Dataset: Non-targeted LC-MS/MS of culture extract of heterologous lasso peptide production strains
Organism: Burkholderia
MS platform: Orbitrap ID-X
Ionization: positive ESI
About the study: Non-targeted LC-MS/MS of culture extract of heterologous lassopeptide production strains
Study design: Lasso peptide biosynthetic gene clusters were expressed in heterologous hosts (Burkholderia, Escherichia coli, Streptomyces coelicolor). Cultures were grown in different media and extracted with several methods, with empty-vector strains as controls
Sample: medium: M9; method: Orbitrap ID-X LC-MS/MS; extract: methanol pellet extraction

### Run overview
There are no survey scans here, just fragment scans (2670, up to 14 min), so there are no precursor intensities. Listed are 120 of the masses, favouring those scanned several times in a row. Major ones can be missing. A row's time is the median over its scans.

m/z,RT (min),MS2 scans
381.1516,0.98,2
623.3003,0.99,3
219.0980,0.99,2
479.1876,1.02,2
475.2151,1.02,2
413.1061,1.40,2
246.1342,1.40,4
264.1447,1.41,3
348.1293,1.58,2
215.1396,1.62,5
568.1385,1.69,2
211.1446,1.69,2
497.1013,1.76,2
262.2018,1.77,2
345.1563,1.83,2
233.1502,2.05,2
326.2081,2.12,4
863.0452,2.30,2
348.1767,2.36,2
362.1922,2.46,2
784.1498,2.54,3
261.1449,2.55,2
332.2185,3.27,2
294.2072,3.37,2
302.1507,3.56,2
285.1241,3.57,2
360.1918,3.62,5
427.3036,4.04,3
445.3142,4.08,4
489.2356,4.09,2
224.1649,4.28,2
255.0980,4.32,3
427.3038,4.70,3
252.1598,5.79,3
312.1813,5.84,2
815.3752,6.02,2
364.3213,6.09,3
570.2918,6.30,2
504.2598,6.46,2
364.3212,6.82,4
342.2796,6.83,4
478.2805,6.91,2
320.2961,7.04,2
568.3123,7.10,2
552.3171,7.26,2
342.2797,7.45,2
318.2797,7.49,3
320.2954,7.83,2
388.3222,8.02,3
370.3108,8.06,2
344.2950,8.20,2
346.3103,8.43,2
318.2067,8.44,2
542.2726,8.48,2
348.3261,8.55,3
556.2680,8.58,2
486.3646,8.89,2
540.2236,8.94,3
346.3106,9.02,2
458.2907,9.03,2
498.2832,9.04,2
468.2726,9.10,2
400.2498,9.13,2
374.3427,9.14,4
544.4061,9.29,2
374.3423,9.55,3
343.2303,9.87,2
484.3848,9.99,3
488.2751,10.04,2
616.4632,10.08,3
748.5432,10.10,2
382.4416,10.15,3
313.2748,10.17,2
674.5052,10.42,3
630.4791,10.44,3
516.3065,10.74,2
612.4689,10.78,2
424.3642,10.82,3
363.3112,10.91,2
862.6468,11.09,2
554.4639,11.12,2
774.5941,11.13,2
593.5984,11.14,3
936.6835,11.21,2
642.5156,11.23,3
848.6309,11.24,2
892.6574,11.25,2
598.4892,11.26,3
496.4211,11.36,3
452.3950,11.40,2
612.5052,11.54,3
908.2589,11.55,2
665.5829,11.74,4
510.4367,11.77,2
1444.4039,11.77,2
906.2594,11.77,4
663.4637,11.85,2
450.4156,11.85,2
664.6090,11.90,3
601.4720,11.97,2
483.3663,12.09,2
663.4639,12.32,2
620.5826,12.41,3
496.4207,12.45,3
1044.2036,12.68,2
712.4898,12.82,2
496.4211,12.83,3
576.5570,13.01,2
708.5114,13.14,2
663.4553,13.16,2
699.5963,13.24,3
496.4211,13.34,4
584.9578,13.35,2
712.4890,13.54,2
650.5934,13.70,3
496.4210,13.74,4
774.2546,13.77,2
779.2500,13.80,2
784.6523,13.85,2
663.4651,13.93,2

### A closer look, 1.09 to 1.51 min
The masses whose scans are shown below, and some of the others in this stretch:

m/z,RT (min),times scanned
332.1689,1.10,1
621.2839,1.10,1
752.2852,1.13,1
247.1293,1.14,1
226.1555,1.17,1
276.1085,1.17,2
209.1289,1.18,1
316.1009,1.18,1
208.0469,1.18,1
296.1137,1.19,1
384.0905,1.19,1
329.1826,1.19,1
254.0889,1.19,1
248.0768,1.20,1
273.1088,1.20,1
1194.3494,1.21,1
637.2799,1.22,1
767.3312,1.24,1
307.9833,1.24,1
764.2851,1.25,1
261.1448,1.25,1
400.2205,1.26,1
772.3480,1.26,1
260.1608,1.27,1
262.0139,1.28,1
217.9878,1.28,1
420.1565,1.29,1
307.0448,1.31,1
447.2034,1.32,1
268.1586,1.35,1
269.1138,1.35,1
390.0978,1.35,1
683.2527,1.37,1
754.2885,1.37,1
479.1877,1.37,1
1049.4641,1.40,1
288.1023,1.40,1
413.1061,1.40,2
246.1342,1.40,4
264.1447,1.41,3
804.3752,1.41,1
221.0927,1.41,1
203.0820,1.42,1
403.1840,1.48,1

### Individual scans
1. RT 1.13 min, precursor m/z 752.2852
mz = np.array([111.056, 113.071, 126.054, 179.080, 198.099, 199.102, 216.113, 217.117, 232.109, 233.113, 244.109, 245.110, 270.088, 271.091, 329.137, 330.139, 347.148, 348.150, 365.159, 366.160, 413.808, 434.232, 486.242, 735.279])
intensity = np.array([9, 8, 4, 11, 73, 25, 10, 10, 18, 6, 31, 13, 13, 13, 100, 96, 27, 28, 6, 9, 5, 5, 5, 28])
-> Low-mass fragments fit 113.071 C5H9N2O+, 111.056 C5H7N2O+. No formula scored well. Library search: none.

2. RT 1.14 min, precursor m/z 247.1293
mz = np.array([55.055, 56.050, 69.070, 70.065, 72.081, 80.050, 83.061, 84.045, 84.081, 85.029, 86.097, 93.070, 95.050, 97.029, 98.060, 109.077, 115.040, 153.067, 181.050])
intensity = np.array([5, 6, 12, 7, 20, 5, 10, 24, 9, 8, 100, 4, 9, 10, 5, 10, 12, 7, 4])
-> Ion formula C10H19N2O5+; adduct and structure open. Confidence 0.99.
Annotated peaks:
55.055 C4H7+
56.050 C3H6N+
69.070 C5H9+
70.065 C4H8N+
72.081 C4H10N+
80.050 C5H6N+
83.061 C4H7N2+
84.045 C4H6NO+
84.081 C5H10N+
85.029 C4H5O2+
86.097 C5H12N+
93.070 C7H9+
95.050 C6H7O+
97.029 C5H5O2+
98.060 C5H8NO+
109.077 C6H9N2+
115.040 C5H7O3+
153.067 C7H9N2O2+

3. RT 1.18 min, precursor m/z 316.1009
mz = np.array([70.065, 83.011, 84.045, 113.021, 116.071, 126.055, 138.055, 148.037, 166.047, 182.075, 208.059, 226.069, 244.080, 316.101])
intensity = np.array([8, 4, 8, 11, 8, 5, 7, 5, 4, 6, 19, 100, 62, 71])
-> [M+Na]+, C11H19NO8, OC(=O)C(C)OC1C(O)C(CO)OC(O)C1NC(C)=O, N-Acetylmuramic Acid [level 2].
Annotated peaks:
83.011 C2H4NaO2+
84.045 C4H6NO+
113.021 C3H6NaO3+
126.055 C6H8NO2+
138.055 C7H8NO2+
148.037 C6H7NNaO2+
166.047 C6H9NNaO3+
208.059 C8H11NNaO4+
226.069 C8H13NNaO5+
244.080 C8H15NNaO6+
316.101 C11H19NNaO8+ (precursor)

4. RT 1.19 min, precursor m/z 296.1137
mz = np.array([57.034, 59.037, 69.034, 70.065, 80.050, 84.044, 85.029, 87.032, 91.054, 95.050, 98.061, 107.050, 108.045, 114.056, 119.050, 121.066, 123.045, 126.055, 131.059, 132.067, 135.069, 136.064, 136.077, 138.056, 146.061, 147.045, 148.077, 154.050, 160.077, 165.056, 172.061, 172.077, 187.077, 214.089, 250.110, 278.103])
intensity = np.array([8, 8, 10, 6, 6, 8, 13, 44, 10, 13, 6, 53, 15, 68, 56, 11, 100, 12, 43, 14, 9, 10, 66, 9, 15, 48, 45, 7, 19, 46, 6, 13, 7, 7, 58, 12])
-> Neutral losses: H2O to 278.103. Low-mass fragments fit 154.050 C7H8NO3+, 126.055 C6H8NO2+, 108.045 C6H6NO+, 107.050 C7H7O+, 98.061 C5H8NO+, 95.050 C6H7O+, 91.054 C7H7+, 85.029 C4H5O2+, 84.044 C4H6NO+, 80.050 C5H6N+, 70.065 C4H8N+, 69.034 C4H5O+, 57.034 C3H5O+. No formula scored well. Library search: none.

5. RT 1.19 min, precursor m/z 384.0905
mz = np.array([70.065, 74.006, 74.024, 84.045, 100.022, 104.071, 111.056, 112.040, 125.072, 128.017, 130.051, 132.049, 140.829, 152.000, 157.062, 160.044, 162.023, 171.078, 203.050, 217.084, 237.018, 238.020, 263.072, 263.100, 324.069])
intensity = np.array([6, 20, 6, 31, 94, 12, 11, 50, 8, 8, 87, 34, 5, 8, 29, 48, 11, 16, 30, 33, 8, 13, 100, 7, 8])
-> Low-mass fragments fit 112.040 C5H6NO2+, 111.056 C5H7N2O+, 104.071 C4H10NO2+, 84.045 C4H6NO+, 74.024 C2H4NO2+, 70.065 C4H8N+. Possible markers: 84.045 (glutamate or glutamine fragment). No formula scored well. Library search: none.

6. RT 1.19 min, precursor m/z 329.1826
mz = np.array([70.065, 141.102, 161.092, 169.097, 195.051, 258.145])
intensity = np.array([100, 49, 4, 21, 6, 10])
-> Level 3: related to the [M+H]+ ion of alanylprolyllysine, CC(N)C(=O)N1CCCC1C(=O)NC(CCCCN)C(=O)O, with +O -H2 (+13.9793 Da). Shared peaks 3, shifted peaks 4. That gives C14H24N4O5 ([M+H]+). The scaffold is a hypothesis.
Annotated peaks:
70.065 C4H8N+
141.102 C7H13N2O+
161.092 C6H13N2O3+
169.097 C8H13N2O2+
258.145 C11H20N3O4+

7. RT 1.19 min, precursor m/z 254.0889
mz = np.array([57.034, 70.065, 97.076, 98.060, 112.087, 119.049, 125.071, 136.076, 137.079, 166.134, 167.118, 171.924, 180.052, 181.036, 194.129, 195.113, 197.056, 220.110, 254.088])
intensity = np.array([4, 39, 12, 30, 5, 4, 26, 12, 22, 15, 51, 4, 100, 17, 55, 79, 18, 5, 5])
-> Ion formula probably C9H12N5O4+. Confidence 0.59.
Annotated peaks:
57.034 C3H5O+
70.065 C4H8N+
97.076 C5H9N2+
98.060 C5H8NO+
112.087 C5H10N3+
125.071 C6H9N2O+
180.052 C6H6N5O2+
181.036 C6H5N4O3+
197.056 C8H9N2O4+
254.088 C9H12N5O4+ (precursor)

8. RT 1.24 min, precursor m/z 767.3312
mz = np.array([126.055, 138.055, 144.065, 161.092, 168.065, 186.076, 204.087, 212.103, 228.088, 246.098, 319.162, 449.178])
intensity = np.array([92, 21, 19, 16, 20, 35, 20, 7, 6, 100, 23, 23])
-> Low-mass fragments fit 168.065 C8H10NO3+, 161.092 C6H13N2O3+, 144.065 C6H10NO3+, 138.055 C7H8NO2+, 126.055 C6H8NO2+. No formula scored well. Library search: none.

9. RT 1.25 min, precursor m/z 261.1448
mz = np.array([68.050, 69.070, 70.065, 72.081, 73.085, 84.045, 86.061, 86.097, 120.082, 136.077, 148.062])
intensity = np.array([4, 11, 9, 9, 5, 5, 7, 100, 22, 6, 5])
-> Tentative: Leu-Glu (C11H20N2O5, [M+H]+), CC(C)CC(N)C(=O)NC(CCC(=O)O)C(=O)O, or a close isomer.
Annotated peaks:
69.070 C5H9+
70.065 C4H8N+
72.081 C4H10N+
84.045 C4H6NO+
86.097 C5H12N+

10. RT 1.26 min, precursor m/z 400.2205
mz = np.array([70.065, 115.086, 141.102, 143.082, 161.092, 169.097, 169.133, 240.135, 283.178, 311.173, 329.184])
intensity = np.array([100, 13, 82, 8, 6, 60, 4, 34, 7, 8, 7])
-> Likely formula C17H29N5O6 ([M+H]+, ion C17H30N5O6+). Confidence 0.83.
Ranked candidates for C17H29N5O6 [M+H]+:
CC(N)C(=O)N1CCCC1C(=O)NC(C)C(=O)NC(C)C(=O)NC(C)C(=O)O (in silico) 0.13
CC(NC(=O)C(C)NC(=O)C(C)NC(=O)C(C)NC(=O)C1CCCN1)C(=O)O 0.06
not listed 0.81
Annotated peaks:
70.065 C4H8N+
115.086 C5H11N2O+
141.102 C7H13N2O+
143.082 C6H11N2O2+
161.092 C6H13N2O3+
169.097 C8H13N2O2+
169.133 C9H17N2O+
240.135 C11H18N3O3+

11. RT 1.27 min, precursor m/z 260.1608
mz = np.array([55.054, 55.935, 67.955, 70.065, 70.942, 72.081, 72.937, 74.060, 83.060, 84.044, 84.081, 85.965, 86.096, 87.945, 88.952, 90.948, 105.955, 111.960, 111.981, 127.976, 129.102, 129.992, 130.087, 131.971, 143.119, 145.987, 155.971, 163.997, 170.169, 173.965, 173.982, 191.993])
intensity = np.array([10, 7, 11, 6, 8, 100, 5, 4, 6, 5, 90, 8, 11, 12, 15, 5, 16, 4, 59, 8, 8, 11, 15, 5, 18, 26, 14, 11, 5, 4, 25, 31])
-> Likely formula C11H21N3O4 ([M+H]+, ion C11H22N3O4+). Confidence 0.82.
Ranked candidates for C11H21N3O4 [M+H]+:
Val-Ala-Ala, CC(NC(=O)C(C)NC(=O)C(N)C(C)C)C(=O)O 0.14
Ala-Val-Ala, CC(N)C(=O)NC(C(=O)NC(C)C(=O)O)C(C)C 0.04
not listed 0.82
Annotated peaks:
55.054 C4H7+
70.065 C4H8N+
72.081 C4H10N+
74.060 C3H8NO+
83.060 C4H7N2+
84.044 C4H6NO+
84.081 C5H10N+
86.096 C5H12N+
129.102 C6H13N2O+
130.087 C6H12NO2+
143.119 C7H15N2O+

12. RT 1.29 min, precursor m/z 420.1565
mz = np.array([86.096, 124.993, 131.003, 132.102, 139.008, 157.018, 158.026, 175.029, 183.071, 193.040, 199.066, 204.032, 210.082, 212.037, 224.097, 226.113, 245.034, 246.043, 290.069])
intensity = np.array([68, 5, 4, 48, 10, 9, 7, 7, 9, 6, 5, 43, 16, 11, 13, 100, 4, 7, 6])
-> Low-mass fragments fit 132.102 C6H14NO2+, 86.096 C5H12N+. Possible markers: 86.096 (leucine or isoleucine immonium). No formula scored well. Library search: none.

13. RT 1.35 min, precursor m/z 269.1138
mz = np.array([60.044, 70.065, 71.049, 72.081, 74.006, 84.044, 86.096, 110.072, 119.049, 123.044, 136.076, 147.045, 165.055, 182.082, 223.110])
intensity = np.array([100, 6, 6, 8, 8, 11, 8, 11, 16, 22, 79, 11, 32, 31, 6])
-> C12H16N2O5, [M+H]+: Ser-Tyr or an isomer (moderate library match). NC(CO)C(=O)NC(Cc1ccc(O)cc1)C(=O)O.
Annotated peaks:
60.044 C2H6NO+
119.049 C8H7O+
123.044 C7H7O2+
136.076 C8H10NO+
147.045 C9H7O2+
165.055 C9H9O3+
182.082 C9H12NO3+

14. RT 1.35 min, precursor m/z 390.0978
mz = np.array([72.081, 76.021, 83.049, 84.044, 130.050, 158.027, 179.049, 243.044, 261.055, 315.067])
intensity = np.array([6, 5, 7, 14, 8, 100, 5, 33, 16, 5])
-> Neutral losses: C5H7NO3 to 261.055. Low-mass fragments fit 130.050 C5H8NO3+, 84.044 C4H6NO+, 83.049 C5H7O+, 72.081 C4H10N+. Tentative formulas, best first: C14H20N3O8S+ 0.26. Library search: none.

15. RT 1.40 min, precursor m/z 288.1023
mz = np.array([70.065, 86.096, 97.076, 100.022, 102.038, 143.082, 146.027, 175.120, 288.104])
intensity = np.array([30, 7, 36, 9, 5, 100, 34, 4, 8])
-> Low-mass fragments fit 143.082 C6H11N2O2+, 97.076 C5H9N2+, 86.096 C5H12N+, 70.065 C4H8N+. Possible markers: 70.065 (proline immonium). Tentative formulas, best first: C11H18N3O4S+ 0.30. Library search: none.

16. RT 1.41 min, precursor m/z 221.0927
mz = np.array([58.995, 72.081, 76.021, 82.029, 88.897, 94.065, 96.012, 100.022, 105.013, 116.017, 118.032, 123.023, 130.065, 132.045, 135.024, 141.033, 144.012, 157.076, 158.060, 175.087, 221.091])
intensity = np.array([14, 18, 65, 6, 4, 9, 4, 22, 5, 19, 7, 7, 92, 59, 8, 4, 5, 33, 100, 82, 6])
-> Likely formula C11H12N2O3 ([M+H]+, ion C11H13N2O3+). Confidence 0.94.
Ranked candidates for C11H12N2O3 [M+H]+:
Oxindolylalanine, NC(CC1C(=O)Nc2ccccc21)C(=O)O 0.37
O=C(O)C1CC2c3ccccc3NOC2N1 0.07
O=C(O)C1CC2(O)c3ccccc3NC2N1 0.04
O=C(O)C1NC2Nc3ccccc3C2C1O 0.04
not listed 0.48
Annotated peaks:
82.029 C4H4NO+
94.065 C6H8N+
130.065 C9H8N+
132.045 C8H6NO+
157.076 C10H9N2+
158.060 C10H8NO+
175.087 C10H11N2O+
221.091 C11H13N2O3+ (precursor)

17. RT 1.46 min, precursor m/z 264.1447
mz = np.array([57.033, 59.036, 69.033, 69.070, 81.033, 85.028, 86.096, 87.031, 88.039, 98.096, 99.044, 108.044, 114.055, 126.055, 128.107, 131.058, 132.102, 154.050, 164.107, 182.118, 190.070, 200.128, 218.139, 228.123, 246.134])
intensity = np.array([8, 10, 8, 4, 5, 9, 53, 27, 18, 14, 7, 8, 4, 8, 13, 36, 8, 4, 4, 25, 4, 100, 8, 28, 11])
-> Likely formula C11H21NO6 ([M+H]+, ion C11H22NO6+). Confidence 0.96. Likely class: Carboxylic acids and derivatives.
Ranked candidates for C11H21NO6 [M+H]+:
CC(C)CC(NCC(=O)C(O)C(O)CO)C(=O)O 0.19
CC(C)CC(NCC1(O)OCC(O)C1O)C(=O)O (in silico) 0.16
not listed 0.65
Annotated peaks:
57.033 C3H5O+
69.033 C4H5O+
69.070 C5H9+
81.033 C5H5O+
85.028 C4H5O2+
86.096 C5H12N+
88.039 C3H6NO2+
98.096 C6H12N+
99.044 C5H7O2+
108.044 C6H6NO+
114.055 C5H8NO2+
126.055 C6H8NO2+
128.107 C7H14NO+
132.102 C6H14NO2+
164.107 C10H14NO+
182.118 C10H16NO2+
190.070 C7H12NO5+
200.128 C10H18NO3+
218.139 C10H20NO4+
228.123 C11H18NO4+
246.134 C11H20NO5+

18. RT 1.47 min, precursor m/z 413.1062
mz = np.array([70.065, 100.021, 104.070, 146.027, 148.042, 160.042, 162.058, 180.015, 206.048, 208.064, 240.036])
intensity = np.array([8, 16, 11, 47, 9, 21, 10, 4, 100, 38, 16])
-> Low-mass fragments fit 104.070 C4H10NO2+, 70.065 C4H8N+. Tentative formulas, best first: C14H25N2O8S2+ 0.33. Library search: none.

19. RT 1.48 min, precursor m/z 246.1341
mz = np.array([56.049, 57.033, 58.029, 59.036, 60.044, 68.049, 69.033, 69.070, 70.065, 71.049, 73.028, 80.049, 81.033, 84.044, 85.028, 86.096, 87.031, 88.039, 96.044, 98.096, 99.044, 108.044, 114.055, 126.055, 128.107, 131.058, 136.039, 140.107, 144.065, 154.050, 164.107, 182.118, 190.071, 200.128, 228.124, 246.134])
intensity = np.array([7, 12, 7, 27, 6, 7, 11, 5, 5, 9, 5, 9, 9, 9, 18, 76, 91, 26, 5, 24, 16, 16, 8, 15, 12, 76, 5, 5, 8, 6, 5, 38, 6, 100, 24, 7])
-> Elutes with scan 17, and together they fit one molecule, C11H21NO6, as [M+H]+ there and [M+H-H2O]+ here. The ion is then C11H20NO5+.
Annotated peaks:
56.049 C3H6N+
57.033 C3H5O+
58.029 C2H4NO+
60.044 C2H6NO+
68.049 C4H6N+
69.033 C4H5O+
69.070 C5H9+
70.065 C4H8N+
71.049 C4H7O+
73.028 C3H5O2+
80.049 C5H6N+
81.033 C5H5O+
84.044 C4H6NO+
85.028 C4H5O2+
86.096 C5H12N+
88.039 C3H6NO2+
96.044 C5H6NO+
98.096 C6H12N+
99.044 C5H7O2+
108.044 C6H6NO+
114.055 C5H8NO2+
126.055 C6H8NO2+
128.107 C7H14NO+
140.107 C8H14NO+
144.065 C6H10NO3+
164.107 C10H14NO+
182.118 C10H16NO2+
190.071 C7H12NO5+
200.128 C10H18NO3+
228.124 C11H18NO4+
246.134 C11H20NO5+ (precursor)

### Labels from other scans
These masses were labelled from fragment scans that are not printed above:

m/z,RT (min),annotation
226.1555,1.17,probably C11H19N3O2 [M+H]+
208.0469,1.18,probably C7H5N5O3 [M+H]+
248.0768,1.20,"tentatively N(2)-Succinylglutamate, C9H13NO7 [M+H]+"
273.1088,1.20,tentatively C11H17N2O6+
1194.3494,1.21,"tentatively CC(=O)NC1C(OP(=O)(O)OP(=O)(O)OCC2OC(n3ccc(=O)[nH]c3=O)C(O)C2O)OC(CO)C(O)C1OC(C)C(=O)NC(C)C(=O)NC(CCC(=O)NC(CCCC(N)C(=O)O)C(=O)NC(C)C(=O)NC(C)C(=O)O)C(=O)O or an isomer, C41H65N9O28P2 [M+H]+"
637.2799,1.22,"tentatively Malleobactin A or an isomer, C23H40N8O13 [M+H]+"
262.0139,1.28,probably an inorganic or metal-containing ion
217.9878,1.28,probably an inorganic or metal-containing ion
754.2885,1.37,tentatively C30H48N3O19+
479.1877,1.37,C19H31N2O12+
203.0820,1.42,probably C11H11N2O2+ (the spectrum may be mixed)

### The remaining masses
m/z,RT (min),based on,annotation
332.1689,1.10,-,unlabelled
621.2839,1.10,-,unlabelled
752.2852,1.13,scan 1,unlabelled
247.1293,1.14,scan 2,C10H19N2O5+
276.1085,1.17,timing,probably [M+H-H2O]+ of the molecule that gives 316.1009 (putatively N-Acetylmuramic Acid)
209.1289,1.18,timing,probably [M+H-NH3]+ of the molecule that gives 226.1555 (C11H19N3O2)
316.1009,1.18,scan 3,"putatively N-Acetylmuramic Acid, C11H19NO8 [M+Na]+"
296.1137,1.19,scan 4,unlabelled
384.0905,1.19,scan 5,unlabelled
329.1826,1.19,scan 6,probably C14H24N4O5 [M+H]+
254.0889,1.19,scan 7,tentatively C9H12N5O4+
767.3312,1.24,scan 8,unlabelled
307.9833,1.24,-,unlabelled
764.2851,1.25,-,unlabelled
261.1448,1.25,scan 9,"tentatively Leu-Glu or an isomer, C11H20N2O5 [M+H]+"
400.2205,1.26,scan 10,probably C17H29N5O6 [M+H]+
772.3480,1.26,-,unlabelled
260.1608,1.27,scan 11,probably C11H21N3O4 [M+H]+
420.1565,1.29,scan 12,unlabelled
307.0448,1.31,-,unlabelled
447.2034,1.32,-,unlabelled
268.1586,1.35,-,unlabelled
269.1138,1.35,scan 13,"tentatively Ser-Tyr or an isomer, C12H16N2O5 [M+H]+"
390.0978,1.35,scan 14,unlabelled
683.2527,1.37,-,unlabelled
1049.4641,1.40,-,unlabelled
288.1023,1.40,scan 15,unlabelled
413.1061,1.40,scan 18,unlabelled
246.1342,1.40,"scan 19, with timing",probably [M+H-H2O]+ of the molecule that gives 264.1447 (C11H21NO6)
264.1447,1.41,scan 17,probably C11H21NO6 [M+H]+
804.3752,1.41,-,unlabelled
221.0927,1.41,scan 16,probably C11H12N2O3 [M+H]+
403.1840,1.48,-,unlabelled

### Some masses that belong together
- At 1.17 min, 2 masses probably come from one molecule, C11H19N3O2: 226.1555 [M+H]+ and 209.1289 [M+H-NH3]+.
- At 1.18 min, 2 masses probably come from one molecule, putatively N-Acetylmuramic Acid (C11H19NO8): 316.1009 [M+Na]+ and 276.1085 [M+H-H2O]+.
- At 1.41 min, 2 masses probably come from one molecule, C11H21NO6: 264.1447 [M+H]+ and 246.1342 [M+H-H2O]+.